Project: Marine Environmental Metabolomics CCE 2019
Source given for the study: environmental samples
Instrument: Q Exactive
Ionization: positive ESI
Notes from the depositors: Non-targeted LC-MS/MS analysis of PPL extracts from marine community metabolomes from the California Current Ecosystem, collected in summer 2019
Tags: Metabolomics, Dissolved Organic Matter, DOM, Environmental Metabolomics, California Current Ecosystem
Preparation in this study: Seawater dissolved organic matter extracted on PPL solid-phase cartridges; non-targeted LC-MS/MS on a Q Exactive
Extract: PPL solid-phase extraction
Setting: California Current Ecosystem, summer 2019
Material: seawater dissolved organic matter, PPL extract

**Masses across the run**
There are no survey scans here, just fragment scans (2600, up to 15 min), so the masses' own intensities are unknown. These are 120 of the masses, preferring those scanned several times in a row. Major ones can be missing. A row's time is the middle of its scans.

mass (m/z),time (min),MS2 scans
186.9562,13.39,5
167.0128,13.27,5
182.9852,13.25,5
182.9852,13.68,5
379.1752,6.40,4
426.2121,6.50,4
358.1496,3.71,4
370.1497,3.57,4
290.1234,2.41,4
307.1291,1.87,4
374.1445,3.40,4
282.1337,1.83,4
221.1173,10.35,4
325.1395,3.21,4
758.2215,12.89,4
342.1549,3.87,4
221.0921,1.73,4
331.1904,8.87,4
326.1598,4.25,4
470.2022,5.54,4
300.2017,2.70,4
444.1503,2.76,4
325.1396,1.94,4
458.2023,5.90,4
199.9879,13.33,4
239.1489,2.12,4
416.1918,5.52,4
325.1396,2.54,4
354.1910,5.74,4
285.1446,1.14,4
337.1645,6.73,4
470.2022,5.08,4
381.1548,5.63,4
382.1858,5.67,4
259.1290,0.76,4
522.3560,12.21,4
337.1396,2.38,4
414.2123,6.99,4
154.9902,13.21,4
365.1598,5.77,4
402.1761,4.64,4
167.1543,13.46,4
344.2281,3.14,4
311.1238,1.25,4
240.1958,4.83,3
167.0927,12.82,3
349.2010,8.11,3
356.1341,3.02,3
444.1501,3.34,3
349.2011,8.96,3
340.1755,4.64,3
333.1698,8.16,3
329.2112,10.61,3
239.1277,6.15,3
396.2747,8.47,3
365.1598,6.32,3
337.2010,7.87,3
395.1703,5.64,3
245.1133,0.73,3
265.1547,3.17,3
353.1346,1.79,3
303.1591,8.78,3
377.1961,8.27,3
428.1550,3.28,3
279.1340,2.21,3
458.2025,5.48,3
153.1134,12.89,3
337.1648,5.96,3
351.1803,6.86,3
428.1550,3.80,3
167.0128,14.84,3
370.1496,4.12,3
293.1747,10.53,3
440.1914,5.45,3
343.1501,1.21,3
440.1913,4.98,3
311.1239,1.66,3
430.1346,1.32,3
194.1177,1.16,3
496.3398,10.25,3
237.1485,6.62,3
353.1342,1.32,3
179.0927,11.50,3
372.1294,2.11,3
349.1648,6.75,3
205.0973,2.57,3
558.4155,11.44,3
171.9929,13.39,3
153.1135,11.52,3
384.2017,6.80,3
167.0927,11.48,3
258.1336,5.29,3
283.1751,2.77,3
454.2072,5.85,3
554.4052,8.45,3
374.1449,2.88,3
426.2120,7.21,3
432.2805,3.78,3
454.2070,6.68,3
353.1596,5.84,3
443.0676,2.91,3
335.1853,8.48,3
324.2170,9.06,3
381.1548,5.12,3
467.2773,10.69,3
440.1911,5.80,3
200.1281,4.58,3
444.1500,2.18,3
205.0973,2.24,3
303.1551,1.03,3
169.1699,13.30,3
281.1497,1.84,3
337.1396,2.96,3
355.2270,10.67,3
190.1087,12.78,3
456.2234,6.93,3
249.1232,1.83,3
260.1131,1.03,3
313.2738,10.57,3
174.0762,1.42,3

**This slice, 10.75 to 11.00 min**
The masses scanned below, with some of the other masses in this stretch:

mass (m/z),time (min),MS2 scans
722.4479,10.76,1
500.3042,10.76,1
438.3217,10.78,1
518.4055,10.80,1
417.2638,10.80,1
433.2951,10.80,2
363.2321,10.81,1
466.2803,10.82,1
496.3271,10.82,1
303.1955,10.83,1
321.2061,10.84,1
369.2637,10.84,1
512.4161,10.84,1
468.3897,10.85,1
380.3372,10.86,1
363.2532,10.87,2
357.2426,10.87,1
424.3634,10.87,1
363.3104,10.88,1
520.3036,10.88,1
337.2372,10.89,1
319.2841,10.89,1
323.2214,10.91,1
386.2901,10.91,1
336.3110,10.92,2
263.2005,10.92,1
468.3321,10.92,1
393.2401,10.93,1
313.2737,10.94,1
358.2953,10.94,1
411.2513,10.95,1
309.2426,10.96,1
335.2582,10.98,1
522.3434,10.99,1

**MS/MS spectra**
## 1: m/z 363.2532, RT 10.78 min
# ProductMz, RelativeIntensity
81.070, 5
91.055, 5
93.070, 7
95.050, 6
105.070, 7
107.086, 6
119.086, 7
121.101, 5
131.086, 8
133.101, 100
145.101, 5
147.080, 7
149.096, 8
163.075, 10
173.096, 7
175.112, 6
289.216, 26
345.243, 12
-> Composition C22H35O4+; not identified further. Confidence 1.00.

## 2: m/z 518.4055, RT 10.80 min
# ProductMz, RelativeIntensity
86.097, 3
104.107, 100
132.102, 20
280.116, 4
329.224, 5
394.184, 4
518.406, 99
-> [M+H]+ of C28H55NO7; a weak lead is LDGCC 18:0, CCCCCCCCCCCCCCCCCC(=O)OCC(O)COC(OCC[N+](C)(C)C)C(=O)[O-] or something close to it. Confidence 0.60.

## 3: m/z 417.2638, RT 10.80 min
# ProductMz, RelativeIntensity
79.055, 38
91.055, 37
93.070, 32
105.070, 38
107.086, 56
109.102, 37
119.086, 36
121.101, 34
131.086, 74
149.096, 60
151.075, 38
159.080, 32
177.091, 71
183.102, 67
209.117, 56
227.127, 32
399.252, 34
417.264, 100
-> Fragments: 209.117 C12H17O3+, 183.102 C10H15O3+, 177.091 C11H13O2+, 149.096 C10H13O+, 131.086 C10H11+, 107.086 C8H11+. Composition C25H37O5+; not identified further. Confidence 1.00.

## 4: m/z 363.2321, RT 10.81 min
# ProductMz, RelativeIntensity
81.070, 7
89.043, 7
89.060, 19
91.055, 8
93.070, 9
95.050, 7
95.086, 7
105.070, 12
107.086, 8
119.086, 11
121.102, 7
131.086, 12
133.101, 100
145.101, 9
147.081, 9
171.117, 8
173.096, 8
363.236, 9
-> Tentative composition C25H31O2+. Confidence 0.61.

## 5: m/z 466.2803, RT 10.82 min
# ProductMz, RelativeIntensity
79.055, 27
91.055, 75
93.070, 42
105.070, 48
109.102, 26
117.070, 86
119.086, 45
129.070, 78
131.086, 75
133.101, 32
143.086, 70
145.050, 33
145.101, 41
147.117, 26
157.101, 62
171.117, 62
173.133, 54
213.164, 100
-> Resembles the [M+NH4]+ spectrum of Gelomulide O (CC(=O)OC1CC(OC(C)=O)C2(C)C(CCC34OC3C3=C(C)C(=O)OC3CC42)C1(C)C, m/z 450.2486); the precursor differs by +CH4. 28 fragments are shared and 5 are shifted. Likely C25H36O7, observed as [M+NH4]+. Treat the relationship as a lead only.

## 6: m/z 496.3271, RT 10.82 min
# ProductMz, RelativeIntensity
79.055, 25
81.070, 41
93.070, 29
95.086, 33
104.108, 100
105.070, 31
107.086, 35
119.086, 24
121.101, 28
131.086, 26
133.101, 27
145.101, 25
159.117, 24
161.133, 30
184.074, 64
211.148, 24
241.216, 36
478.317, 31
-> Precursor loses H2O to 478.317. Low-mass fragments fit 107.086 C8H11+, 105.070 C8H9+, 104.108 C5H14NO+, 95.086 C7H11+, 81.070 C6H9+. Commonly read as 104.108 (choline), though other structures fit. No formula scored well. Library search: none.

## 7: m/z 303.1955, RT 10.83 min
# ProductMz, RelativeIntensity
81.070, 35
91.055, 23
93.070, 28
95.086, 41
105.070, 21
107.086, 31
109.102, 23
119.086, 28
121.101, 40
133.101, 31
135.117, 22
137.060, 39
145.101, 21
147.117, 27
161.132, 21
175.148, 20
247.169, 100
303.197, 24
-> Peaks explained: 247.169 C16H23O2+, 137.060 C8H9O2+, 119.086 C9H11+, 107.086 C8H11+, 95.086 C7H11+, 81.070 C6H9+. Composition C19H27O3+; not identified further. Confidence 1.00.
Ranked candidates for C19H26O3 [M+H]+:
  12% 2-methoxy-17beta-estradiol, COc1cc2c(cc1O)CCC1C2CCC2(C)C(O)CCC12
  88% other

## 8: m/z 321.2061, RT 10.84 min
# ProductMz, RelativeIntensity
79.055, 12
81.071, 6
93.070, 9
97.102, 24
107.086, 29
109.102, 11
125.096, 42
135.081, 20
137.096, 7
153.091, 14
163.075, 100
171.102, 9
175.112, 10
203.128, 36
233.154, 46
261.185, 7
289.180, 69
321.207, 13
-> C19H29O4+; most likely C19H28O4 as [M+H]+. No structure assigned. Confidence 0.98.

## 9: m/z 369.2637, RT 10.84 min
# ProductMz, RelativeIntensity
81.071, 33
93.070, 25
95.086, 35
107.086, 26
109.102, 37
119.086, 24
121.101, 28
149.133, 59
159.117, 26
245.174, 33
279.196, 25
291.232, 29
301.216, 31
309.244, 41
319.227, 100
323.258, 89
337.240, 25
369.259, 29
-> Fragments: 323.258 C20H35O3+, 319.227 C20H31O3+, 309.244 C19H33O3+, 149.133 C11H17+, 109.102 C8H13+, 95.086 C7H11+. Composition C21H37O5+; not identified further. Confidence 0.94.

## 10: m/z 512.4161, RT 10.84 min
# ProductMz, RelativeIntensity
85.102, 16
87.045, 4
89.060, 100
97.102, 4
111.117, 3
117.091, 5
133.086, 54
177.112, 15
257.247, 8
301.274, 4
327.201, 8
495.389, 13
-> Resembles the [M+NH4]+ spectrum of Polidocanol (CCCCCCCCCCCCOCCOCCOCCOCCOCCOCCOCCOCCOCCO, m/z 600.4681); the precursor differs by -C4H8O2. 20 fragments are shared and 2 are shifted. So [M+NH4]+ of C26H54O8. Treat the relationship as a lead only.

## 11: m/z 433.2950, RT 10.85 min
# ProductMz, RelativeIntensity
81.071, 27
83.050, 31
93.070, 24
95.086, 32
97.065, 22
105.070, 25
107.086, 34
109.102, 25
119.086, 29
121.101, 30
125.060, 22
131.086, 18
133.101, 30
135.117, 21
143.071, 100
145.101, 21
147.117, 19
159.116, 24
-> Composition C26H41O5+; not identified further. Confidence 1.00.

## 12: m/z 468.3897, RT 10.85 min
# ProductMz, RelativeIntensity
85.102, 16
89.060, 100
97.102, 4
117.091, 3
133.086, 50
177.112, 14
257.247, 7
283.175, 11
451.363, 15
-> Fragment formulas: 451.363 C24H51O7+, 283.175 C12H27O7+, 257.247 C16H33O2+, 85.102 C6H13+. C24H54NO7+; most likely C24H50O7 as [M+NH4]+. No structure assigned. Confidence 0.82.
Ranked candidates for C24H50O7 [M+NH4]+:
  38% Hexaethylene glycol monododecyl ether, CCCCCCCCCCCCOCCOCCOCCOCCOCCOCCO
  5% CCCCCCCCCCC(C)OCCOCCOCCOCCOCCOCCO (in silico)
  57% other

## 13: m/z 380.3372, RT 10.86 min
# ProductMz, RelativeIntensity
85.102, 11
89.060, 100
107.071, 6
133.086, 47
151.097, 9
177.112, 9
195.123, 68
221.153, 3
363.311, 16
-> Precursor loses NH3 to 363.311. [M+NH4]+ of C20H42O5; a weak lead is 3,6,9,12-Tetraoxatetracosan-1-ol, CCCCCCCCCCCCOCCOCCOCCOCCO or something close to it. Confidence 0.68.

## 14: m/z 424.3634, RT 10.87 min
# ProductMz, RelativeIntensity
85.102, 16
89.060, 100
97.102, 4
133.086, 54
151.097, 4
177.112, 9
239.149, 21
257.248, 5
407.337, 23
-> Precursor loses NH3 to 407.337. [M+NH4]+ of C22H46O6; probably Laureth-5, CCCCCCCCCCCCOCCOCCOCCOCCOCCO or a near isomer. Confidence 0.82.

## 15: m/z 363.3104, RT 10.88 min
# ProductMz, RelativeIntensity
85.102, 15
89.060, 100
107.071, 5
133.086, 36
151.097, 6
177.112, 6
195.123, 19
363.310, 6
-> Elutes with scan 13, and together they fit one molecule, C20H42O5, as [M+NH4]+ there and [M+H]+ here. That would make the ion C20H43O5+.

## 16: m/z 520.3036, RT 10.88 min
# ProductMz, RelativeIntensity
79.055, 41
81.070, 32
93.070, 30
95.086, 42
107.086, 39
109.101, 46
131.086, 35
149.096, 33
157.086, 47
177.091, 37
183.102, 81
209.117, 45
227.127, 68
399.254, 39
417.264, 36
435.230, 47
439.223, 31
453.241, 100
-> Assigned ions: 453.241 C25H38ClO5+, 435.230 C25H36ClO4+, 183.102 C10H15O3+. Tentative composition C26H47ClNO7+. Confidence 0.74.

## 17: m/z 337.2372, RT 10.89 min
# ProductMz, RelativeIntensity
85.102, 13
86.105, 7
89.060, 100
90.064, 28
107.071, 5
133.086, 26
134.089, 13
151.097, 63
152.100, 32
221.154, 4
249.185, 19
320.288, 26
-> C20H33O4+; most likely C20H32O4 as [M+H]+. No structure assigned. Confidence 0.84.

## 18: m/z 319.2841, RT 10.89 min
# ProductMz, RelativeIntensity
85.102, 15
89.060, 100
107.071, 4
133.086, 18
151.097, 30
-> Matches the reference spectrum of Triethylene Glycol Monododecyl Ether. Formula C18H38O4, ion [M+H]+, structure C(CCCCCCCCCCC)OCCOCCOCCO. Chain, branch and double-bond positions are not determined.

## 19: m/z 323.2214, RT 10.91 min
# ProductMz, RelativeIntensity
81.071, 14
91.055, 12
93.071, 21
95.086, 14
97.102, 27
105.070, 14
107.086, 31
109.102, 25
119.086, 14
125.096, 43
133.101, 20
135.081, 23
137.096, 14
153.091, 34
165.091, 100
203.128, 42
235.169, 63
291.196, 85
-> Precursor loses CH4O to 291.196. Peaks explained: 291.196 C18H27O3+, 165.091 C10H13O2+. C19H31O4+; most likely C19H30O4 as [M+H]+. No structure assigned. Confidence 0.85.

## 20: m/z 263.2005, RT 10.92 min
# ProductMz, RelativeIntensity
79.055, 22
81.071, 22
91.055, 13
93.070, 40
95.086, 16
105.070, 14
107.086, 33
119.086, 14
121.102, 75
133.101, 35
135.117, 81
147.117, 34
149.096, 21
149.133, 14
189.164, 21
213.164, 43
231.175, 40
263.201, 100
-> Fragment formulas: 231.175 C16H23O+, 213.164 C16H21+, 135.117 C10H15+, 93.070 C7H9+. Composition C17H27O2+; not identified further. Confidence 1.00.

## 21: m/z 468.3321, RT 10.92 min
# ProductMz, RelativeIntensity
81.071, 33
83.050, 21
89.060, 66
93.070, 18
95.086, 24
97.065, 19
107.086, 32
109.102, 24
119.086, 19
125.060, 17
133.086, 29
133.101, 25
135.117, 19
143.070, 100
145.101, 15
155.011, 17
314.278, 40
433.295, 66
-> C26H46NO6+; most likely C26H42O6 as [M+NH4]+. No structure assigned. Confidence 0.95.

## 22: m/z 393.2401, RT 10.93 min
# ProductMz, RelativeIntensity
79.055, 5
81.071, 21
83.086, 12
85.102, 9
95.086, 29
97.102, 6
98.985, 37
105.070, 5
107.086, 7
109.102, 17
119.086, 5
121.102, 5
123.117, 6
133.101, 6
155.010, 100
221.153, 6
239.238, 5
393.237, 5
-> Composition C19H38O6P+; not identified further. Confidence 0.99. Class: Glycerophospholipids.

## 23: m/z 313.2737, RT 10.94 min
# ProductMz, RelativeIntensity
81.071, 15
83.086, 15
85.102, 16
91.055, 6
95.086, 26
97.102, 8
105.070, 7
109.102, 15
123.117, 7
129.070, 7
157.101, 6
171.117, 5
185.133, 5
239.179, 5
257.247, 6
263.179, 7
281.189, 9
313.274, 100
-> Likely the lipid MG 16:0 (C19H38O4, [M+H-H2O]+). Confidence 0.76.

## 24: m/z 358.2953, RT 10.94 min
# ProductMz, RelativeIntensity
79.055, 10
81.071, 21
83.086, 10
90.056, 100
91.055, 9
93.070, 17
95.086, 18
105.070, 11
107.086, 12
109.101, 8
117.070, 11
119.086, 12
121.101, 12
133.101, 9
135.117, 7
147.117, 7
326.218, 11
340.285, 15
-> Fragment formulas: 340.285 C20H38NO3+, 107.086 C8H11+, 95.086 C7H11+, 93.070 C7H9+, 90.056 C3H8NO2+, 81.071 C6H9+. Tentative composition C20H40NO4+. Confidence 0.80.

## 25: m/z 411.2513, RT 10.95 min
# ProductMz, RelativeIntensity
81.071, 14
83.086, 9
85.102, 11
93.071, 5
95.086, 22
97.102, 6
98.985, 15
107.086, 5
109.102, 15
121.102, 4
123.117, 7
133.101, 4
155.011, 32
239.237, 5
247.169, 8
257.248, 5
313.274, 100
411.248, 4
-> Precursor loses H3PO4 to 313.274. Assigned ions: 313.274 C19H37O3+, 155.011 C3H8O5P+, 95.086 C7H11+. Likely the lipid LPA 16:0 (C19H39O7P, [M+H]+). Confidence 0.73.

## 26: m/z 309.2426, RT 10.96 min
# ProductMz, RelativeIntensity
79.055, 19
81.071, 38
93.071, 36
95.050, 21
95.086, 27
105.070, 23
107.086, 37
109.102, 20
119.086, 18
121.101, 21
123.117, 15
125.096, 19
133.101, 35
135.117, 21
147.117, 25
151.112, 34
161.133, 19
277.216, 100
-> Composition C19H33O3+; not identified further. Confidence 1.00.

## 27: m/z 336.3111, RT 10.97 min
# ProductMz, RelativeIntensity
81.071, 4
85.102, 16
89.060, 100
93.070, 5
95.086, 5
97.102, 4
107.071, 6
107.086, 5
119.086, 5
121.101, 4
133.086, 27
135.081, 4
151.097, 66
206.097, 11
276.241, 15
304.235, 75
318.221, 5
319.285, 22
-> Comes out with scan 18, and the two masses fit one molecule, C18H38O4, as [M+H]+ there and [M+NH4]+ here. Precursor loses NH3 to 319.285. Assigned product ions: 319.285 C18H39O4+, 151.097 C6H15O4+. [M+NH4]+ of C18H38O4; a weak lead is Triethylene Glycol Monododecyl Ether, CCCCCCCCCCCCOCCOCCOCCO or something close to it. Confidence 0.65. Class: Organooxygen compounds.

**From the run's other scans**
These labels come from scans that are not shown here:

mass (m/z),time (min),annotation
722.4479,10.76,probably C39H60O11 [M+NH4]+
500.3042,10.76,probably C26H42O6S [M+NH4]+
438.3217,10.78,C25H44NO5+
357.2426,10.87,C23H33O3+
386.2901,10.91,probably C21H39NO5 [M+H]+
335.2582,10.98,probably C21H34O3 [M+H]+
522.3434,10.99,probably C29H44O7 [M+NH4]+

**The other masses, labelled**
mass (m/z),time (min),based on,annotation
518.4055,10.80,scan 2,"tentatively LDGCC 18:0 or an isomer, C28H55NO7 [M+H]+"
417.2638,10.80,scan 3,C25H37O5+
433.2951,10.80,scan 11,C26H41O5+
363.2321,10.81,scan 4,tentatively C25H31O2+
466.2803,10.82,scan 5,probably C25H36O7 [M+NH4]+
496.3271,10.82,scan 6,unlabelled
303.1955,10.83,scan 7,C19H27O3+
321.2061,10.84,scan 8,probably C19H28O4 [M+H]+
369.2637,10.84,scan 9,C21H37O5+
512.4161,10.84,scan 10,"probably C26H54O8 [M+NH4]+, in a PEG-type series, so probably a contaminant"
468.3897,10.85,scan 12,"probably C24H50O7 [M+NH4]+, in a PEG-type series, so probably a contaminant"
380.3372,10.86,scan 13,"tentatively 3,6,9,12-Tetraoxatetracosan-1-ol or an isomer, C20H42O5 [M+NH4]+, usually a lab contaminant"
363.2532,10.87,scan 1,C22H35O4+
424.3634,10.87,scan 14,"likely Laureth-5 or an isomer, C22H46O6 [M+NH4]+, usually a lab contaminant"
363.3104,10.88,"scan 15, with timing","probably [M+H]+ of the molecule that gives 380.3372 (tentatively 3,6,9,12-Tetraoxatetracosan-1-ol or an isomer), usually a lab contaminant"
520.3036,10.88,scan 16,tentatively C26H47ClNO7+
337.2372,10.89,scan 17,probably C20H32O4 [M+H]+
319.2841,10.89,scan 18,"putatively Triethylene Glycol Monododecyl Ether or an isomer, C18H38O4 [M+H]+, usually a lab contaminant"
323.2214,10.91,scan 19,probably C19H30O4 [M+H]+
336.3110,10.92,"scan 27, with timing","probably [M+NH4]+ of the molecule that gives 319.2841 (putatively Triethylene Glycol Monododecyl Ether or an isomer), usually a lab contaminant"
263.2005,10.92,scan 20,C17H27O2+
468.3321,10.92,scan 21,probably C26H42O6 [M+NH4]+
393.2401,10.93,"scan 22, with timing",probably [M+H-H2O]+ of the molecule that gives 411.2513 (likely LPA 16:0)
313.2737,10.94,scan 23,"likely MG 16:0, C19H38O4 [M+H-H2O]+"
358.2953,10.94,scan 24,tentatively C20H40NO4+
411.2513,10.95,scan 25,"likely LPA 16:0, C19H39O7P [M+H]+"
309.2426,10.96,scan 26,C19H33O3+

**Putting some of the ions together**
- At 10.86 min, 2 masses probably come from one molecule, tentatively 3,6,9,12-Tetraoxatetracosan-1-ol or an isomer (C20H42O5), usually a lab contaminant: 380.3372 [M+NH4]+ and 363.3104 [M+H]+.
- At 10.89 min, 2 masses probably come from one molecule, putatively Triethylene Glycol Monododecyl Ether or an isomer (C18H38O4), usually a lab contaminant: 319.2841 [M+H]+ and 336.3110 [M+NH4]+.
- At 10.95 min, 2 masses probably come from one molecule, likely LPA 16:0 (C19H39O7P): 411.2513 [M+H]+ and 393.2401 [M+H-H2O]+.